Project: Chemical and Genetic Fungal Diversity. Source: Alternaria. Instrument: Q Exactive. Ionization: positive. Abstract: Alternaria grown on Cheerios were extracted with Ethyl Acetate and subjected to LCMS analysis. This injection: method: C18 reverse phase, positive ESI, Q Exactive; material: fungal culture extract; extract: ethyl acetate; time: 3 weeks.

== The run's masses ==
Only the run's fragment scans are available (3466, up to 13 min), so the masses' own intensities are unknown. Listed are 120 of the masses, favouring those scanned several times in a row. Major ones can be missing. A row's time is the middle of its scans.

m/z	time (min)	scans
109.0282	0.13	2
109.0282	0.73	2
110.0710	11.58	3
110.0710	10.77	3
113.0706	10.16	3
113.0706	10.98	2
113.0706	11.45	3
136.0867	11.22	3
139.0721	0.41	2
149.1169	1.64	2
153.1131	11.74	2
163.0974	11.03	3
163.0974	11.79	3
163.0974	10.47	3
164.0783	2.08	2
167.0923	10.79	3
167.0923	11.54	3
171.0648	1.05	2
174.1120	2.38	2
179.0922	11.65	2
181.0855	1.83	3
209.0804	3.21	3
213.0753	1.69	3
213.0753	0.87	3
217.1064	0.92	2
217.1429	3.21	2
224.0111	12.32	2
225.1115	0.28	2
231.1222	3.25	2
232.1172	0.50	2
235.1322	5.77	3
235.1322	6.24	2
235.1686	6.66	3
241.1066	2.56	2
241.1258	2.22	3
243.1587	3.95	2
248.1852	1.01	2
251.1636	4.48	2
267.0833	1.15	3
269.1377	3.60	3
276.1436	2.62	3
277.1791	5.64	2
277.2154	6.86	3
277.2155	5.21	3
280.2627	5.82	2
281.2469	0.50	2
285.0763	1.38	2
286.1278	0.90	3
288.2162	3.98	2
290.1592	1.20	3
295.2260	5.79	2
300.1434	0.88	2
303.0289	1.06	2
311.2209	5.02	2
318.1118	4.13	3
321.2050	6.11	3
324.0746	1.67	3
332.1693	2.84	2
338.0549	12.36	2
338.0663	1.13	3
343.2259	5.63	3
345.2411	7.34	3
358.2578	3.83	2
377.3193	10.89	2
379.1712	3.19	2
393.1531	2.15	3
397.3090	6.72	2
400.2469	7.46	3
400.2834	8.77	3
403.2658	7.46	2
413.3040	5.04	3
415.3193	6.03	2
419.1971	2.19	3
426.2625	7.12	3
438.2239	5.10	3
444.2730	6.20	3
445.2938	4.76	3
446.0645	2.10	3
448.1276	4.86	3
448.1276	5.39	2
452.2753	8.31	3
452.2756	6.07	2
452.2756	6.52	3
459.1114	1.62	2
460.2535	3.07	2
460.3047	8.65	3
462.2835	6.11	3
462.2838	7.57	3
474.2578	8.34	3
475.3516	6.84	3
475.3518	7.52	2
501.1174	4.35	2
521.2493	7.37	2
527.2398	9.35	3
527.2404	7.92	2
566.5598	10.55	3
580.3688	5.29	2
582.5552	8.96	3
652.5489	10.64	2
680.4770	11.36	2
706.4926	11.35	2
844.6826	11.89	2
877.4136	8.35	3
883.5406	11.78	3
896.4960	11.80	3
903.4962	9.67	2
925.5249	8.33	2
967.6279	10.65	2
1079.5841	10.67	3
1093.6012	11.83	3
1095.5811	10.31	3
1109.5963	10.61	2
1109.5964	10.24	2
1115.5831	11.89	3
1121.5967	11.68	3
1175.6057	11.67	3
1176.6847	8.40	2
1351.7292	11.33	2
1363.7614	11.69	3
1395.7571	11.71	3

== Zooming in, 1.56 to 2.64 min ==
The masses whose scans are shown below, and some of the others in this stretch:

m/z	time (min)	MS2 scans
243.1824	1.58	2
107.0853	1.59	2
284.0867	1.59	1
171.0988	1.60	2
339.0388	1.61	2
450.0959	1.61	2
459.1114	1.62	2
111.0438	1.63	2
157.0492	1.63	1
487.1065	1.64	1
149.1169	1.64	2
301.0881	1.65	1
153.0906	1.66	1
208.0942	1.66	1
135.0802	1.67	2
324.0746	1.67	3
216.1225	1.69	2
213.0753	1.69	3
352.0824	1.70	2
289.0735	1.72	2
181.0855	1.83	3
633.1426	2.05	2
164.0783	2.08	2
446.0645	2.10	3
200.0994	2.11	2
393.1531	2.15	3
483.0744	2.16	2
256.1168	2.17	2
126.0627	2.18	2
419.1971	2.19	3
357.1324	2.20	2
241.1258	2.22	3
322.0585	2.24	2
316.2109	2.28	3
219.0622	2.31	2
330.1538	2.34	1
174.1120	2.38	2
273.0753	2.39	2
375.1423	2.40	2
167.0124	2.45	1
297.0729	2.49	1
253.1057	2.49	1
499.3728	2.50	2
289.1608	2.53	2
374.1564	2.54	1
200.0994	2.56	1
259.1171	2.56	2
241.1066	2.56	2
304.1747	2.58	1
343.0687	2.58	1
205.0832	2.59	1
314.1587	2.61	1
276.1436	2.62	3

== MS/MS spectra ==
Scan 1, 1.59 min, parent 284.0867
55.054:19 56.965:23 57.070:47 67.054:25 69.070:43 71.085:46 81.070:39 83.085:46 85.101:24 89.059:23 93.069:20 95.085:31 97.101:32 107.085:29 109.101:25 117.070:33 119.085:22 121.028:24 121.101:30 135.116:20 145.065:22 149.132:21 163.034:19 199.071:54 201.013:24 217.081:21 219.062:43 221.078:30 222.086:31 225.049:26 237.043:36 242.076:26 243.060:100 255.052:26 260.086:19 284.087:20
Ion C11H14N3O6+; neutral C11H13N3O6, RDBE 7; structure open.
Peaks:
  55.054: C4H7+
  57.070: C4H9+
  67.054: C5H7+
  69.070: C5H9+
  71.085: C5H11+
  81.070: C6H9+
  83.085: C6H11+
  89.059: C4H9O2+ (loss of C7H5N3O4)
  93.069: C7H9+ (loss of C4H5N3O6)
  95.085: C7H11+ (loss of C4H3N3O6)
  107.085: C8H11+ (loss of C3H3N3O6)
  109.101: C8H13+ (loss of C3HN3O6)
  117.070: C9H9+ (loss of C2H5N3O6)
  119.085: C9H11+ (loss of C2H3N3O6)
  121.028: C7H5O2+ (loss of C4H9N3O4)
  121.101: C9H13+ (loss of C2HN3O6)
  145.065: C10H9O+ (loss of CH5N3O5)
  163.034: C4H7N2O5+ (loss of C7H7NO)
  199.071: C8H11N2O4+ (loss of C3H3NO2)
  201.013: C6H5N2O6+ (loss of C5H9N)
  217.081: C8H13N2O5+ (loss of C3HNO)
  221.078: C10H11N3O3+•
  222.086: C10H12N3O3+ (loss of CH2O3)
  225.049: C9H9N2O5+ (loss of C2H5NO)
  242.076: C9H12N3O5+ (loss of C2H2O)
  243.060: C9H11N2O6+ (loss of C2H3N)
  284.087: C11H14N3O6+ (precursor)

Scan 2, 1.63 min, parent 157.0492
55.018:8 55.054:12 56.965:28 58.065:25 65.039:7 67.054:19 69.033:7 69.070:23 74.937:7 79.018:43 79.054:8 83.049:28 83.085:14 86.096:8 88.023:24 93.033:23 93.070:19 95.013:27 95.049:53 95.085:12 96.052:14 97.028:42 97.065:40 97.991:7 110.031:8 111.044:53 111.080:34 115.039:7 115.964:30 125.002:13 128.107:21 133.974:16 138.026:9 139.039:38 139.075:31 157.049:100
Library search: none. No confident formula. Precursor loses H2O to 139.039, CH2O2 to 111.044, C2H4O2 to 97.028, C2H2O3 to 83.049. Small ions: 139.039 C7H7O3+, 115.039 C5H7O3+, 111.044 C6H7O2+, 97.065 C6H9O+, 97.028 C5H5O2+, 95.049 C6H7O+, 95.013 C5H3O2+, 93.033 C6H5O+, 83.049 C5H7O+, 79.054 C6H7+, 79.018 C5H3O+, 69.070 C5H9+, 69.033 C4H5O+, 67.054 C5H7+, 65.039 C5H5+, 55.054 C4H7+, 55.018 C3H3O+.

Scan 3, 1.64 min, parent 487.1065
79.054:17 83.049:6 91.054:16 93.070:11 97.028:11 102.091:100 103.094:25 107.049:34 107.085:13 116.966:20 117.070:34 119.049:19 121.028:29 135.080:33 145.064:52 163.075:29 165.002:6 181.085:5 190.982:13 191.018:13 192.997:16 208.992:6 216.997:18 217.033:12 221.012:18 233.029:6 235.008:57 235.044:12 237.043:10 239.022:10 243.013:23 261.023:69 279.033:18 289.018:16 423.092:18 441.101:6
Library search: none. Ranked ion formulas (unconfirmed): C14H24N4O13P+ 0.08. Small ions: 135.080 C9H11O+, 117.070 C9H9+, 107.085 C8H11+, 107.049 C7H7O+, 102.091 C5H12NO+, 97.028 C5H5O2+, 93.070 C7H9+, 91.054 C7H7+, 83.049 C5H7O+, 79.054 C6H7+. Often a marker: 91.054 (benzyl or tropylium); isomers are possible.

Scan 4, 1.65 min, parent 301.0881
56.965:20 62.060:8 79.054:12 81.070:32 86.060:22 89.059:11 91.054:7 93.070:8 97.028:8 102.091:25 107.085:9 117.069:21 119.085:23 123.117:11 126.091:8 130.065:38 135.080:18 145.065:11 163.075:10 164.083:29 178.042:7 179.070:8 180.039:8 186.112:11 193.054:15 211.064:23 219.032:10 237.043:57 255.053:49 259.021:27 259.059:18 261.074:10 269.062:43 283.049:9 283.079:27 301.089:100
Likely calcium adduct ion: CaC11H21N2O3S+. Confidence 0.56.

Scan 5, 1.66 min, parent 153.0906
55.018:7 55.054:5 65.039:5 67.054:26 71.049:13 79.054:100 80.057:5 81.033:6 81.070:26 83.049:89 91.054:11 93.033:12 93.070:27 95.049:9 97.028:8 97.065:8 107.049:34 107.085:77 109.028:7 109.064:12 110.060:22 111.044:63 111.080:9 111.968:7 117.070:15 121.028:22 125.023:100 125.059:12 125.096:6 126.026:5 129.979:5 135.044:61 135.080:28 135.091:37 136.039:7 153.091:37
The ion is C9H13O2+. Confidence 1.00.
Peaks:
  55.018: C3H3O+ (loss of C6H10O)
  55.054: C4H7+ (loss of C5H6O2)
  65.039: C5H5+ (loss of C4H8O2)
  67.054: C5H7+ (loss of C4H6O2)
  71.049: C4H7O+ (loss of C5H6O)
  79.054: C6H7+ (loss of C3H6O2)
  81.033: C5H5O+ (loss of C4H8O)
  81.070: C6H9+ (loss of C3H4O2)
  83.049: C5H7O+ (loss of C4H6O)
  91.054: C7H7+ (loss of C2H6O2)
  93.033: C6H5O+ (loss of C3H8O)
  93.070: C7H9+ (loss of C2H4O2)
  95.049: C6H7O+ (loss of C3H6O)
  97.028: C5H5O2+ (loss of C4H8)
  97.065: C6H9O+ (loss of C3H4O)
  107.049: C7H7O+ (loss of C2H6O)
  107.085: C8H11+ (loss of CH2O2)
  109.028: C6H5O2+ (loss of C3H8)
  109.064: C7H9O+ (loss of C2H4O)
  111.044: C6H7O2+ (loss of C3H6)
  111.080: C7H11O+ (loss of C2H2O)
  117.070: C9H9+ (loss of 2 H2O)
  125.059: C7H9O2+ (loss of C2H4)
  125.096: C8H13O+ (loss of CO)
  135.080: C9H11O+ (loss of H2O)
  153.091: C9H13O2+ (precursor)

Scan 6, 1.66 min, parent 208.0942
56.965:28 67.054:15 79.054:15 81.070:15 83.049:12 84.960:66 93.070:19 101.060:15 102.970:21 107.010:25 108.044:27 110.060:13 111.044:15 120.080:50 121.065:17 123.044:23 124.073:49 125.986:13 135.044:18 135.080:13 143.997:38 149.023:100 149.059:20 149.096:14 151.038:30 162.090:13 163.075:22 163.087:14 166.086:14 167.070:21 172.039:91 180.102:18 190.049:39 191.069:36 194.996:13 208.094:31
The ion is C9H15NNaO3+. This ion alone may not settle the call.

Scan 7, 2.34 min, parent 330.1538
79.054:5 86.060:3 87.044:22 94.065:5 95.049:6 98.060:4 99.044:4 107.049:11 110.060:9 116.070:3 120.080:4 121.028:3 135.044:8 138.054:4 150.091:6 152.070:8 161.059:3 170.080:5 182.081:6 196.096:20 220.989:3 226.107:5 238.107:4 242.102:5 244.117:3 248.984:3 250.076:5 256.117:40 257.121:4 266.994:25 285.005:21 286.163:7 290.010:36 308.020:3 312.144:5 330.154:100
The ion is C15H24NO7+. Confidence 0.98.
Peaks:
  79.054: C6H7+
  86.060: C4H8NO+
  87.044: C4H7O2+
  94.065: C6H8N+
  95.049: C6H7O+
  98.060: C5H8NO+
  99.044: C5H7O2+
  107.049: C7H7O+
  110.060: C6H8NO+
  116.070: C5H10NO2+
  120.080: C8H10N+
  121.028: C7H5O2+
  135.044: C8H7O2+ (loss of C7H17NO5)
  138.054: C7H8NO2+ (loss of C8H16O5)
  150.091: C9H12NO+ (loss of C6H12O6)
  152.070: C8H10NO2+ (loss of C7H14O5)
  161.059: C10H9O2+
  170.080: C8H12NO3+ (loss of C7H12O4)
  182.081: C9H12NO3+ (loss of C6H12O4)
  196.096: C10H14NO3+ (loss of C5H10O4)
  226.107: C11H16NO4+ (loss of C4H8O3)
  238.107: C12H16NO4+ (loss of C3H8O3)
  242.102: C11H16NO5+ (loss of C4H8O2)
  244.117: C11H18NO5+ (loss of C4H6O2)
  256.117: C12H18NO5+ (loss of C3H6O2)
  286.163: C14H24NO5+ (loss of CO2)
  312.144: C15H22NO6+ (loss of H2O)
  330.154: C15H24NO7+ (precursor)

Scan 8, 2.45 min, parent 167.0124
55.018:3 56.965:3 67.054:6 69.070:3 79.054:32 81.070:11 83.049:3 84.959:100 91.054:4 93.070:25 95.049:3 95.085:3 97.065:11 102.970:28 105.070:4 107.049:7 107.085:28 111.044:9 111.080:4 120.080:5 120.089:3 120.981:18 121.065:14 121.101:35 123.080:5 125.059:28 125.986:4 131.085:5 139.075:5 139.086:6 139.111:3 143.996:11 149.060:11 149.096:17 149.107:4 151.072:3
Reads as inorganic or metal-containing ion. A better scan would help confirm this. Confidence 0.78.

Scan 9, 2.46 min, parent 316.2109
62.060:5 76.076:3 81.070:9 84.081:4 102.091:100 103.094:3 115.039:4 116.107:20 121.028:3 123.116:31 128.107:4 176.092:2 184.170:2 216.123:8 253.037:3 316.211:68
Tentatively COC(=O)CCC(=O)OCCN1C(C)(C)CC(O)CC1(C)C or a related isomer (C16H29NO5, [M+H]+). Confidence 0.52. Likely class: Fatty Acyls.
Ranked candidates for C16H29NO5 [M+H]+:
  COC(=O)CCC(=O)OCCN1C(C)(C)CC(O)CC1(C)C 0.21
  C=C(CC(=O)OC)OOCCN1C(C)(C)CC(O)CC1(C)C 0.06
  COC(=O)CCC(=O)OCCN1C(C)(C)CCC(O)C1(C)C 0.05
  COC(=O)CCC(=O)OC1CC(C)(C)N(CCO)C(C)(C)C1 (in silico) 0.03
  not listed 0.65
Peaks:
  62.060: C2H8NO+
  81.070: C6H9+
  84.081: C5H10N+
  102.091: C5H12NO+
  115.039: C5H7O3+
  116.107: C6H14NO+
  123.116: C9H15+ (loss of C7H15NO5)
  216.123: C10H18NO4+ (loss of C6H12O)
  316.211: C16H30NO5+ (precursor)

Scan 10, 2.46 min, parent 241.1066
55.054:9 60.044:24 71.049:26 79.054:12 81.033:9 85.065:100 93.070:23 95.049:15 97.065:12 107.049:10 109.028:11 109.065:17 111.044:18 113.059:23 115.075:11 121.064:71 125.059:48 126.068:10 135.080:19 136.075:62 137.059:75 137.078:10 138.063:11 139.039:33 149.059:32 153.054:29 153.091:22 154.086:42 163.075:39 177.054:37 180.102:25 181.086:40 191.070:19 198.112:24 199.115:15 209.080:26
Likely formula C12H16O5 ([M+H]+, ion C12H17O5+). Confidence 0.80.
Peaks:
  55.054: C4H7+ (loss of C8H10O5)
  71.049: C4H7O+ (loss of C8H10O4)
  79.054: C6H7+ (loss of C6H10O5)
  81.033: C5H5O+ (loss of C7H12O4)
  85.065: C5H9O+ (loss of C7H8O4)
  93.070: C7H9+ (loss of C5H8O5)
  95.049: C6H7O+ (loss of C6H10O4)
  97.065: C6H9O+ (loss of C6H8O4)
  107.049: C7H7O+ (loss of C5H10O4)
  109.028: C6H5O2+ (loss of C6H12O3)
  109.065: C7H9O+ (loss of C5H8O4)
  111.044: C6H7O2+ (loss of C6H10O3)
  113.059: C6H9O2+ (loss of C6H8O3)
  115.075: C6H11O2+ (loss of C6H6O3)
  121.064: C8H9O+ (loss of C4H8O4)
  125.059: C7H9O2+ (loss of C5H8O3)
  135.080: C9H11O+ (loss of C3H6O4)
  137.059: C8H9O2+ (loss of C4H8O3)
  139.039: C7H7O3+ (loss of C5H10O2)
  149.059: C9H9O2+ (loss of C3H8O3)
  153.054: C8H9O3+ (loss of C4H8O2)
  153.091: C9H13O2+ (loss of C3H4O3)
  163.075: C10H11O2+ (loss of C2H6O3)
  177.054: C10H9O3+
  181.086: C10H13O3+ (loss of C2H4O2)
  191.070: C11H11O3+
  209.080: C11H13O4+ (loss of CH4O)

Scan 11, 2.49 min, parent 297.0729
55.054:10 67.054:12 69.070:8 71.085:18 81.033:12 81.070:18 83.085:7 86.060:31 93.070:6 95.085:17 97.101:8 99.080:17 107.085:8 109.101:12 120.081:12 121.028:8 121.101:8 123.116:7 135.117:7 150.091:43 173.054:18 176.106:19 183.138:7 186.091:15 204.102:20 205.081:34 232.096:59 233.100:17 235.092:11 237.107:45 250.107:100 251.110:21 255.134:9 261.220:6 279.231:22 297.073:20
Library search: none. No confident formula. Small ions: 150.091 C9H12NO+, 120.081 C8H10N+, 109.101 C8H13+, 107.085 C8H11+, 99.080 C6H11O+, 97.101 C7H13+, 95.085 C7H11+, 93.070 C7H9+, 86.060 C4H8NO+, 83.085 C6H11+, 81.070 C6H9+, 81.033 C5H5O+, 71.085 C5H11+, 69.070 C5H9+, 67.054 C5H7+, 55.054 C4H7+.

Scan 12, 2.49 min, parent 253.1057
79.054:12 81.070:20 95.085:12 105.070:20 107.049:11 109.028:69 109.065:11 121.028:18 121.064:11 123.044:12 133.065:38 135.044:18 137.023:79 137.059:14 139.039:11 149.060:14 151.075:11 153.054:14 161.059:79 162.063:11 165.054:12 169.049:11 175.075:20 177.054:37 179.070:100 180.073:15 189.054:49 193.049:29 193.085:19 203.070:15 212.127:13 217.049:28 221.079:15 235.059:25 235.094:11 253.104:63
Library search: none. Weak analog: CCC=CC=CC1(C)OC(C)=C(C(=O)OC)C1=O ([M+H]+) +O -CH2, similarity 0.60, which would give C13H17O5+. Ranked ion formulas (unconfirmed): C13H17O5+ 0.84. If right, neutral C13H16O5, [M+H]+. If C13H17O5+: assigned product ions: 203.070 C12H11O3+, 193.085 C11H13O3+, 193.049 C10H9O4+, 189.054 C11H9O3+, 179.070 C10H11O3+, 177.054 C10H9O3+, 175.075 C11H11O2+, 169.049 C8H9O4+, 165.054 C9H9O3+, 161.059 C10H9O2+, 153.054 C8H9O3+, 151.075 C9H11O2+, 149.060 C9H9O2+, 139.039 C7H7O3+, 137.059 C8H9O2+, 137.023 C7H5O3+, 135.044 C8H7O2+, 133.065 C9H9O+, 123.044 C7H7O2+, 121.064 C8H9O+, 121.028 C7H5O2+, 109.065 C7H9O+, 109.028 C6H5O2+, 107.049 C7H7O+, 105.070 C8H9+, 95.085 C7H11+, 81.070 C6H9+, 79.054 C6H7+. Precursor loses CH4O to 221.079, C2H4O2 to 193.085, C5H8O4 to 121.064, C6H10O4 to 107.049.

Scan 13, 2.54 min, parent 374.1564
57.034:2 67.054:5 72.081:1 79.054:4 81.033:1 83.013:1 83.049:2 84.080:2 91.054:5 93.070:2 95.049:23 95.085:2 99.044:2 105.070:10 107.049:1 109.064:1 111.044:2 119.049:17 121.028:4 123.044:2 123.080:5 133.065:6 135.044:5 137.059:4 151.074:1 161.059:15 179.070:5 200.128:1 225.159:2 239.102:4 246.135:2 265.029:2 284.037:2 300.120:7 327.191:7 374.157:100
Tentative composition C18H25NNaO6+. A better scan would help confirm this. Confidence 0.69.
Peaks:
  57.034: C3H5O+
  67.054: C5H7+
  72.081: C4H10N+
  79.054: C6H7+
  81.033: C5H5O+
  83.013: C4H3O2+
  83.049: C5H7O+
  84.080: C5H10N+
  91.054: C7H7+
  93.070: C7H9+
  95.049: C6H7O+
  95.085: C7H11+
  99.044: C5H7O2+
  105.070: C8H9+
  107.049: C7H7O+
  109.064: C7H9O+
  111.044: C6H7O2+
  119.049: C8H7O+
  121.028: C7H5O2+
  123.044: C7H7O2+
  123.080: C8H11O+
  133.065: C9H9O+
  135.044: C8H7O2+
  137.059: C8H9O2+
  151.074: C9H11O2+
  161.059: C10H9O2+
  179.070: C10H11O3+ (loss of C8H14NNaO3)
  200.128: C10H18NO3+ (loss of C8H7NaO3)
  300.120: C15H19NNaO4+ (loss of C3H6O2)
  374.157: C18H25NNaO6+ (precursor)

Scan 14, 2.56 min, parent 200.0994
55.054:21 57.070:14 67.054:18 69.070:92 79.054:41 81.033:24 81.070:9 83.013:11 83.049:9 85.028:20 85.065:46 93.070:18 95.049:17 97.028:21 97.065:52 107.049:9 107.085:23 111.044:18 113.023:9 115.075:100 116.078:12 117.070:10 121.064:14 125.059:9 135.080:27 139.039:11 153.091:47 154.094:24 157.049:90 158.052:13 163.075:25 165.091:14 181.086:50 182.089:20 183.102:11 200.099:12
Likely formula C10H14O4 ([M+H]+, ion C10H15O4+). The selected precursor is its M+1 isotope peak. Confidence 0.89.

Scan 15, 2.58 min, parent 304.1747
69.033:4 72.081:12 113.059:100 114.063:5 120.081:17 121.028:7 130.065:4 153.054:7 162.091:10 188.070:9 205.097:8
Tentatively C=C(C)C(=O)OCCOCCOCCOC(=O)C(=C)C (C14H22O6, [M+NH4]+). Confidence 0.70.
Ranked candidates for C14H22O6 [M+NH4]+:
  C=C(C)C(=O)OCCOCCOCCOC(=O)C(=C)C 0.70
  not listed 0.30
Peaks:
  113.059: C6H9O2+ (loss of C8H17NO4)
  121.028: C7H5O2+
  153.054: C8H9O3+
  162.091: C10H12NO+
  188.070: C11H10NO2+

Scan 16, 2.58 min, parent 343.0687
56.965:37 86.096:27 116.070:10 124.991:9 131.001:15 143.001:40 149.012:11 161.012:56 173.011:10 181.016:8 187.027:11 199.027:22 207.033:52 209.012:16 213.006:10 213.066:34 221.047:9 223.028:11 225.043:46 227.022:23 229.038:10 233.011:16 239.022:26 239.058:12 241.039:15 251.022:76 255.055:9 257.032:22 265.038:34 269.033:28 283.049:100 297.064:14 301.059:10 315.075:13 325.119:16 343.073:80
Reads as metal adduct ion. Confidence 0.70.

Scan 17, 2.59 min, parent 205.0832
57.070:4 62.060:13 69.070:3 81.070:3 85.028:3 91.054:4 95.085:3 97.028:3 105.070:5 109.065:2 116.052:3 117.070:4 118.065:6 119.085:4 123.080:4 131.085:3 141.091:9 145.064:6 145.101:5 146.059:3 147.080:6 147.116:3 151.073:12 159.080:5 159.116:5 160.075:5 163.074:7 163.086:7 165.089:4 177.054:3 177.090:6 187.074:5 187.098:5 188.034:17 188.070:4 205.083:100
Tentative composition C10H14NaO3+. A better scan would help confirm this.

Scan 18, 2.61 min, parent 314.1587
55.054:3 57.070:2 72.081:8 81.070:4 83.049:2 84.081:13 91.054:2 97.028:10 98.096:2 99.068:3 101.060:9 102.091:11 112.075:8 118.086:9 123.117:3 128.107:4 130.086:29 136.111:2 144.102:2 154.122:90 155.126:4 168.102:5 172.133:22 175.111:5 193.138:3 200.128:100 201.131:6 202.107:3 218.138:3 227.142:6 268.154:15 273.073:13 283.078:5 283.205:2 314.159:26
Likely formula C15H23NO6 ([M+H]+, ion C15H24NO6+). Confidence 0.97. Likely class: Carboxylic acids and derivatives.
Peaks:
  72.081: C4H10N+
  84.081: C5H10N+
  97.028: C5H5O2+
  101.060: C5H9O2+
  102.091: C5H12NO+
  112.075: C6H10NO+
  118.086: C5H12NO2+ (loss of C10H12O4)
  130.086: C6H12NO2+ (loss of C9H12O4)
  154.122: C9H16NO+ (loss of C6H8O5)
  168.102: C9H14NO2+ (loss of C6H10O4)
  172.133: C9H18NO2+ (loss of C6H6O4)
  175.111: C12H15O+ (loss of C3H9NO5)
  200.128: C10H18NO3+ (loss of C5H6O3)
  268.154: C14H22NO4+ (loss of CH2O2)
  314.159: C15H24NO6+ (precursor)

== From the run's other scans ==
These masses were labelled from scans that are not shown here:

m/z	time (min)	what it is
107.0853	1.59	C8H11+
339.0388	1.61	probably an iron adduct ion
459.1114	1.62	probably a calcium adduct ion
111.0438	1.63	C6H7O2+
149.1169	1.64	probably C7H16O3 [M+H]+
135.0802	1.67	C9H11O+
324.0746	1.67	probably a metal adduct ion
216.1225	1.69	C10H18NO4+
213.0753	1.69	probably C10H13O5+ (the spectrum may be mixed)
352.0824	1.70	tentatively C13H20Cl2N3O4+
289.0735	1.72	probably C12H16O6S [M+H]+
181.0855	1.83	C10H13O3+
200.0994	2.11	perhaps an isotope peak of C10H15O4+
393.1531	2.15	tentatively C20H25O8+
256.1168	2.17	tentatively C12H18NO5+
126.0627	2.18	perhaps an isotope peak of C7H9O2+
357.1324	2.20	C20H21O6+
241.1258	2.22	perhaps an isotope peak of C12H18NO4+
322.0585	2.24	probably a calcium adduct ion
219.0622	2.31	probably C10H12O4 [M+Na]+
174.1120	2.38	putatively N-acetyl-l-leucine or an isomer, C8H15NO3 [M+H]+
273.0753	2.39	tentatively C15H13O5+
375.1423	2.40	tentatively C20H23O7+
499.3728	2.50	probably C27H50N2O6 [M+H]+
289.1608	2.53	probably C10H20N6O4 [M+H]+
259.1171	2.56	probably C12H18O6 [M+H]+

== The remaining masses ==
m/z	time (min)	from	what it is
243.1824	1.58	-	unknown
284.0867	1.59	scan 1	C11H14N3O6+
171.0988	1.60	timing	probably [M+Na]+ of the molecule that gives 149.1169 (C7H16O3)
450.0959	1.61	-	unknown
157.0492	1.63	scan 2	unknown
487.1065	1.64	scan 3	unknown
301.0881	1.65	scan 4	probably a calcium adduct ion
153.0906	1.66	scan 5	C9H13O2+
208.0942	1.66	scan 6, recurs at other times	probably C9H15NNaO3+ (perhaps background, or a peak's tail)
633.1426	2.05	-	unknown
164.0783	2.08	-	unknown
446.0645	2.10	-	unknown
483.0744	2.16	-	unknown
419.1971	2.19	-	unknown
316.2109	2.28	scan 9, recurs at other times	tentatively COC(=O)CCC(=O)OCCN1C(C)(C)CC(O)CC1(C)C or an isomer, C16H29NO5 [M+H]+, usually a lab contaminant (perhaps background, or a peak's tail)
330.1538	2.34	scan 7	C15H24NO7+
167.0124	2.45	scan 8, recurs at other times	probably an inorganic or metal-containing ion (perhaps background, or a peak's tail)
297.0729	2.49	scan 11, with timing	probably [M+K]+ of the molecule that gives 259.1171 (C12H18O6)
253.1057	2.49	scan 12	unknown
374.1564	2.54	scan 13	tentatively C18H25NNaO6+
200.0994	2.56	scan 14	perhaps an isotope peak of C10H15O4+
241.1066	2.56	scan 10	probably C12H16O5 [M+H]+
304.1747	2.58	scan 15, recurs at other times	tentatively C=C(C)C(=O)OCCOCCOCCOC(=O)C(=C)C, C14H22O6 [M+NH4]+, usually a lab contaminant (perhaps background, or a peak's tail)
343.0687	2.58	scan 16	probably a metal adduct ion
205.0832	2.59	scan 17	tentatively C10H14NaO3+
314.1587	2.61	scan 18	probably C15H23NO6 [M+H]+
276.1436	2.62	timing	probably [M+NH4]+ of the molecule that gives 259.1171 (C12H18O6)

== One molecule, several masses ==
- At 1.64 min, 2 masses probably come from one molecule, C7H16O3: 149.1169 [M+H]+ and 171.0988 [M+Na]+.
- At 2.56 min, 3 masses probably come from one molecule, C12H18O6: 259.1171 [M+H]+, 276.1436 [M+NH4]+ and 297.0729 [M+K]+.